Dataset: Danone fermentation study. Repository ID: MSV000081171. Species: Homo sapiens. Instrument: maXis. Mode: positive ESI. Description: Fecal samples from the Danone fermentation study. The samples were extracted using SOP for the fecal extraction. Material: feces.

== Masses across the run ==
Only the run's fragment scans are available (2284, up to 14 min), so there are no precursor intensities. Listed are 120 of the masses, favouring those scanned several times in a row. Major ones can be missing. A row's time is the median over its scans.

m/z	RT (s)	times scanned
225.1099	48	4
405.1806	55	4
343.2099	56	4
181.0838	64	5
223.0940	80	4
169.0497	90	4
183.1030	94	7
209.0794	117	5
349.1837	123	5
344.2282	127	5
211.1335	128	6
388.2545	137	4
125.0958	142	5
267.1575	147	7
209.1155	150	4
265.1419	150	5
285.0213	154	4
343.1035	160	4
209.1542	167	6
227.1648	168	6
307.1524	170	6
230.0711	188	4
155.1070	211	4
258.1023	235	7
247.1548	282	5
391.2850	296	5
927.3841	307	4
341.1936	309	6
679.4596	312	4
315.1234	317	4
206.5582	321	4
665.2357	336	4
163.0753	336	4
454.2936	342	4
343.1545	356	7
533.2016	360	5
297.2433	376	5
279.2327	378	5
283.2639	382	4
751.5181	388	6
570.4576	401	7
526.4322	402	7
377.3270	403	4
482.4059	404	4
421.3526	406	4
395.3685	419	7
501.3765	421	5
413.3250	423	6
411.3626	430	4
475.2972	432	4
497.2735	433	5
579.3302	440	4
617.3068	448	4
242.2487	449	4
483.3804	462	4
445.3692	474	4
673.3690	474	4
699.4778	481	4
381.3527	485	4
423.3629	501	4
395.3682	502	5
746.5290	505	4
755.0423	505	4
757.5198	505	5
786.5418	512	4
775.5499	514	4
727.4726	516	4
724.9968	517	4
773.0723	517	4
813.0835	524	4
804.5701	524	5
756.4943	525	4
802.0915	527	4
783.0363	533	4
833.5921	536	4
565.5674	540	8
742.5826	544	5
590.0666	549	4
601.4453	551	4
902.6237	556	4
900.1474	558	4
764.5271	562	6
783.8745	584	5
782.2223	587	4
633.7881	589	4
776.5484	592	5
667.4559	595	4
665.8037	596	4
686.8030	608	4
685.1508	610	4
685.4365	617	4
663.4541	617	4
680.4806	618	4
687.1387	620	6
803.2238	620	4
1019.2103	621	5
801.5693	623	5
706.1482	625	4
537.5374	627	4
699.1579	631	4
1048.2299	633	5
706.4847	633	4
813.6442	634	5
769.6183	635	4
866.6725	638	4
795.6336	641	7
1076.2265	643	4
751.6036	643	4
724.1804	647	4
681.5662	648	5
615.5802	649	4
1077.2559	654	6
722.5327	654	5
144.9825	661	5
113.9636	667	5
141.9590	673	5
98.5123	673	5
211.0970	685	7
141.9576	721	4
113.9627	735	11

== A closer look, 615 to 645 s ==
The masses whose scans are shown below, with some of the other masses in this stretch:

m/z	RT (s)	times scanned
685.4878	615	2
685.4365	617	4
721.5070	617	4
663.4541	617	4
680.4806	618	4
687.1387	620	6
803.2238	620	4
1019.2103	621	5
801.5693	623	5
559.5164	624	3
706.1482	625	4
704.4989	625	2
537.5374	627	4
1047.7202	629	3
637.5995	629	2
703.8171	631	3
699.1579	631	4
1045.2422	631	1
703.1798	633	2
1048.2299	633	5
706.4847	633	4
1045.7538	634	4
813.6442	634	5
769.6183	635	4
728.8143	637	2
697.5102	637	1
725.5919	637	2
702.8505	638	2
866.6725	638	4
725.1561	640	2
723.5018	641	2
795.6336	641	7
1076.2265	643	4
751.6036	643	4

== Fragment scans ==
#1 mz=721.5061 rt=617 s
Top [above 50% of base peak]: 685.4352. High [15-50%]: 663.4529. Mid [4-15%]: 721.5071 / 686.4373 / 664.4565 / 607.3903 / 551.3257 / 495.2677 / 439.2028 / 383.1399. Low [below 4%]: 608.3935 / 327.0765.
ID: Ion formula probably C44H70N2O4P+. Another ion of the same compound would help confirm this. Much of the strong signal is not assigned to this ion.

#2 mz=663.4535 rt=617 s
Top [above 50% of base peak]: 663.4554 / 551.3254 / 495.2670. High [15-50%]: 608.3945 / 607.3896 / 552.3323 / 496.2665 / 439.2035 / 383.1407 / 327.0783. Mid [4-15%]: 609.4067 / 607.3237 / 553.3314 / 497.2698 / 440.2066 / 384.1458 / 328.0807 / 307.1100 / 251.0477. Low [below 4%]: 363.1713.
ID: Level 2: Tris(2,4-di-tert-butylphenyl)phosphate | C42H63O4P | [M+H]+ | CC(C)(C)c1ccc(OP(=O)(Oc2ccc(C(C)(C)C)cc2C(C)(C)C)Oc2ccc(C(C)(C)C)cc2C(C)(C)C)c(C(C)(C)C)c1.
Peaks: 663.4554 C42H64O4P+ (precursor); 607.3896 C38H56O4P+ loss of C4H8; 552.3323 C34H49O4P+•; 551.3254 C34H48O4P+; 495.2670 C30H40O4P+; 439.2035 C26H32O4P+; 383.1407 C22H24O4P+

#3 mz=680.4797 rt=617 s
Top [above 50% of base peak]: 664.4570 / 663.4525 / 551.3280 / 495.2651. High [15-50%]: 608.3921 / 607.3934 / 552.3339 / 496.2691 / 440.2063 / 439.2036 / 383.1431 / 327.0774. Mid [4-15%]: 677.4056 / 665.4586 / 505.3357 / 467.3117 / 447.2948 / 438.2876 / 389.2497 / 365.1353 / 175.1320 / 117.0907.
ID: Elutes with scan 2, and the two masses fit one molecule, C42H63O4P, as [M+H]+ there and [M+NH4]+ here. [M+NH4]+ of C42H63O4P, probably Tris(2,4-di-tert-butylphenyl)phosphate, CC(C)(C)c1ccc(OP(=O)(Oc2ccc(C(C)(C)C)cc2C(C)(C)C)Oc2ccc(C(C)(C)C)cc2C(C)(C)C)c(C(C)(C)C)c1. Confidence 0.75. Likely class: Organic phosphoric acids and derivatives.
Possible structures for C42H63O4P [M+NH4]+ (probability): Tris(2,4-di-tert-butylphenyl)phosphate, CC(C)(C)c1ccc(OP(=O)(Oc2ccc(C(C)(C)C)cc2C(C)(C)C)Oc2ccc(C(C)(C)C)cc2C(C)(C)C)c(C(C)(C)C)c1, p=75%; other, p=25%
Peaks: 664.4570 C42H65O4P+•; 663.4525 C42H64O4P+ loss of NH3; 607.3934 C38H56O4P+ loss of C4H11N; 551.3280 C34H48O4P+; 495.2651 C30H40O4P+; 439.2036 C26H32O4P+; 438.2876 C25H43O4P+•; 327.0774 C18H16O4P+

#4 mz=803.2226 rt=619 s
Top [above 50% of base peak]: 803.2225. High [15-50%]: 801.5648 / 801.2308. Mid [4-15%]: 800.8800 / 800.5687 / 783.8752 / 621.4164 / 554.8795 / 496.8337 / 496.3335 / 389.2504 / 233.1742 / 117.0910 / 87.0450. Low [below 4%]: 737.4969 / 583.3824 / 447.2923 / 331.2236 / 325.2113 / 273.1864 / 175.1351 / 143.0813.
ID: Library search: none. No confident formula. Low-mass fragments fit 143.0813 C6H11N2O2+, 117.0910 C6H13O2+.

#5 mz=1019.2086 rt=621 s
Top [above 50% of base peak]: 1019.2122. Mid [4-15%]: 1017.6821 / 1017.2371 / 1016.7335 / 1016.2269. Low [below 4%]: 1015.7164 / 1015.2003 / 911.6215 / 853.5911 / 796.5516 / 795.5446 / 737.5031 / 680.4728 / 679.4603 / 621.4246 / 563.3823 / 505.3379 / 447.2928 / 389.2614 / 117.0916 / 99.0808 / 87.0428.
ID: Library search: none. No confident formula. Low-mass fragments fit 117.0916 C6H13O2+, 99.0808 C6H11O+.

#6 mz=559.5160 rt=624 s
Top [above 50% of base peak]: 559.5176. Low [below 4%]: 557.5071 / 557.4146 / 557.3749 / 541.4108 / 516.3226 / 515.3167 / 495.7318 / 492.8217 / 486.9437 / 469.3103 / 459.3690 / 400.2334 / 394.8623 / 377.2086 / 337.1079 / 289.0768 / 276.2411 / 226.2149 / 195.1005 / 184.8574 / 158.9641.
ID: Composition C34H68N2NaO2+; not identified further. Another ion of the same compound would help confirm this.

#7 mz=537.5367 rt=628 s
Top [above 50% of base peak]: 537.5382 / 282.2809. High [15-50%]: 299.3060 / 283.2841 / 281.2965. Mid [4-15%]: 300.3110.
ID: Composition C34H69N2O2+; not identified further. A better scan would help confirm this.

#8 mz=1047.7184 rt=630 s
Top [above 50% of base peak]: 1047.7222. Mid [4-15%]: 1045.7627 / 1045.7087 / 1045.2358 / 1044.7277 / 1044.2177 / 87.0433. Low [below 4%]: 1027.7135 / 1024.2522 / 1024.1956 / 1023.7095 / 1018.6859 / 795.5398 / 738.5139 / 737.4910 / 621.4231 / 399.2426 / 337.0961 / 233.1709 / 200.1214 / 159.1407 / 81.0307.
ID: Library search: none. No confident formula. Losses from the precursor: HF to 1027.7135. Low-mass fragments fit 87.0433 C4H7O2+.

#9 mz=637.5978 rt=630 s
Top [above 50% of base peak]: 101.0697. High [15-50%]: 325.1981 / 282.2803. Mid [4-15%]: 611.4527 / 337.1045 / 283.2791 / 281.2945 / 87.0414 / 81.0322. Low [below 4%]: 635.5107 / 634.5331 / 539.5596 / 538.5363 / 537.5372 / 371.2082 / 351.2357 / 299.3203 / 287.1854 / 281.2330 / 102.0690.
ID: Likely inorganic or metal-containing ion. A better scan would help confirm this. Confidence 0.74.

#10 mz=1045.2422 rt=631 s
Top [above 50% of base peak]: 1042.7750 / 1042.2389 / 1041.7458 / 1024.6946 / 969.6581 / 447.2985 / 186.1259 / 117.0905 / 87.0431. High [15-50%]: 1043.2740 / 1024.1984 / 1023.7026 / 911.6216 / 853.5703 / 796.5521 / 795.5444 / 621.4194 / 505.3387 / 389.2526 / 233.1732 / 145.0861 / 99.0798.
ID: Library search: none. No confident formula. Low-mass fragments fit 145.0861 C7H13O3+, 87.0431 C4H7O2+.

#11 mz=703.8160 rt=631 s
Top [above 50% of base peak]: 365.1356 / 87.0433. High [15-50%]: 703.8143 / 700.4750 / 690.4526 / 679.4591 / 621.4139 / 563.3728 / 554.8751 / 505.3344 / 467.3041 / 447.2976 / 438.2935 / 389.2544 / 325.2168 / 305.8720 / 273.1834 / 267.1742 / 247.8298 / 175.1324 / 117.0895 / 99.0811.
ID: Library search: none. No confident formula. Low-mass fragments fit 99.0811 C6H11O+, 87.0433 C4H7O2+.

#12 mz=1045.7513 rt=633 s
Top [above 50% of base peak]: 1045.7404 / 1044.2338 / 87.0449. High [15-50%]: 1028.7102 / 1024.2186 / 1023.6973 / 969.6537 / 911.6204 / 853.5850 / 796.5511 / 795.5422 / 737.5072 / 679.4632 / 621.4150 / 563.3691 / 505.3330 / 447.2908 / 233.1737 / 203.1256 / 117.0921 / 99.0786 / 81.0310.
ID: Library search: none. No confident formula.

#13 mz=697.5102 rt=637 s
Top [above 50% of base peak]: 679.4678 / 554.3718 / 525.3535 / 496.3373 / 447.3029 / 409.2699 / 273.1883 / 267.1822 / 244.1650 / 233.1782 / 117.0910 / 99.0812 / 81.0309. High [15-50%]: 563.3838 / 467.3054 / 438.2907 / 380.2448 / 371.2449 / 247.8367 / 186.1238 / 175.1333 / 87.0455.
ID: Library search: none. No confident formula. Low-mass fragments fit 117.0910 C6H13O2+, 99.0812 C6H11O+.

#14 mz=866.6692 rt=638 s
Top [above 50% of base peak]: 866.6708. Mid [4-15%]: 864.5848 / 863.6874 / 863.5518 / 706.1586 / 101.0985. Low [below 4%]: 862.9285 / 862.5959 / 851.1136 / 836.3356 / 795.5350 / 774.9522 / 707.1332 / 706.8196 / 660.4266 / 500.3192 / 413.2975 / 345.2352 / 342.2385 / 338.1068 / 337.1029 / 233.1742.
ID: Ion formula probably C48H93NNaO10+. Another ion of the same compound would help confirm this.

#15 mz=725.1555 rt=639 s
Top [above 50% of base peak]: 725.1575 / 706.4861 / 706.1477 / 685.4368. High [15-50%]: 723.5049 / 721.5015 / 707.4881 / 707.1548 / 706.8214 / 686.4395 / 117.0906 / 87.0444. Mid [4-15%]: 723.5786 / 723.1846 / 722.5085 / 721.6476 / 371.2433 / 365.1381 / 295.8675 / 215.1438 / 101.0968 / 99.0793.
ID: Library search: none. No confident formula. Low-mass fragments fit 101.0968 C6H13O+, 87.0444 C4H7O2+.

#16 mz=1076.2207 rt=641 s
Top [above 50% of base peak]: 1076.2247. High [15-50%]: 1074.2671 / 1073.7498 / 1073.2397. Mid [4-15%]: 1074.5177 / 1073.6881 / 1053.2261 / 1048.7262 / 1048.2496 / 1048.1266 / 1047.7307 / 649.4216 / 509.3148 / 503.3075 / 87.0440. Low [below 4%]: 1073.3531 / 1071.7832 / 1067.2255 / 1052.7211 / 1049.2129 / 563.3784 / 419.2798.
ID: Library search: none. No confident formula. Losses from the precursor: HCN to 1049.2129. Low-mass fragments fit 87.0440 C4H7O2+.

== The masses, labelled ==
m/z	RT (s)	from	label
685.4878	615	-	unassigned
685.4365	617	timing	probably [M+Na]+ of the molecule that gives 663.4541 (putatively Tris(2,4-di-tert-butylphenyl)phosphate), usually a lab contaminant
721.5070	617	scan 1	tentatively C44H70N2O4P+ (the spectrum may be mixed)
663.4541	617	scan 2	putatively Tris(2,4-di-tert-butylphenyl)phosphate, C42H63O4P [M+H]+, usually a lab contaminant
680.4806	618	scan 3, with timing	probably [M+NH4]+ of the molecule that gives 663.4541 (putatively Tris(2,4-di-tert-butylphenyl)phosphate), usually a lab contaminant
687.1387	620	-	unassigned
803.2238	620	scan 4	unassigned
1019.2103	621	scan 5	unassigned
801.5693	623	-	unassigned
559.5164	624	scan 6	probably C34H68N2NaO2+
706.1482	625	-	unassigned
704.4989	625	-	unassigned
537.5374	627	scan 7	probably C34H69N2O2+
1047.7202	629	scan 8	unassigned
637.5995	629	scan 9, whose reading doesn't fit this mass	unassigned
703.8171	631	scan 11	unassigned
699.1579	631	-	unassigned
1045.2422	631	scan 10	unassigned
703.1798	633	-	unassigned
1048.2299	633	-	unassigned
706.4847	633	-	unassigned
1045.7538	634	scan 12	unassigned
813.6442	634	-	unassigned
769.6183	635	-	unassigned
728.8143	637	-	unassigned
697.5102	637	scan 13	unassigned
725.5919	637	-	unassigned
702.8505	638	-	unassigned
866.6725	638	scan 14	tentatively C48H93NNaO10+
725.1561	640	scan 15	unassigned
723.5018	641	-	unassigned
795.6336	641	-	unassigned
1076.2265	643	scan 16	unassigned
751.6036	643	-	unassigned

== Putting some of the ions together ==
- At 617 s, 3 masses probably come from one molecule, putatively Tris(2,4-di-tert-butylphenyl)phosphate (C42H63O4P), usually a lab contaminant: 663.4541 [M+H]+, 685.4365 [M+Na]+ and 680.4806 [M+NH4]+.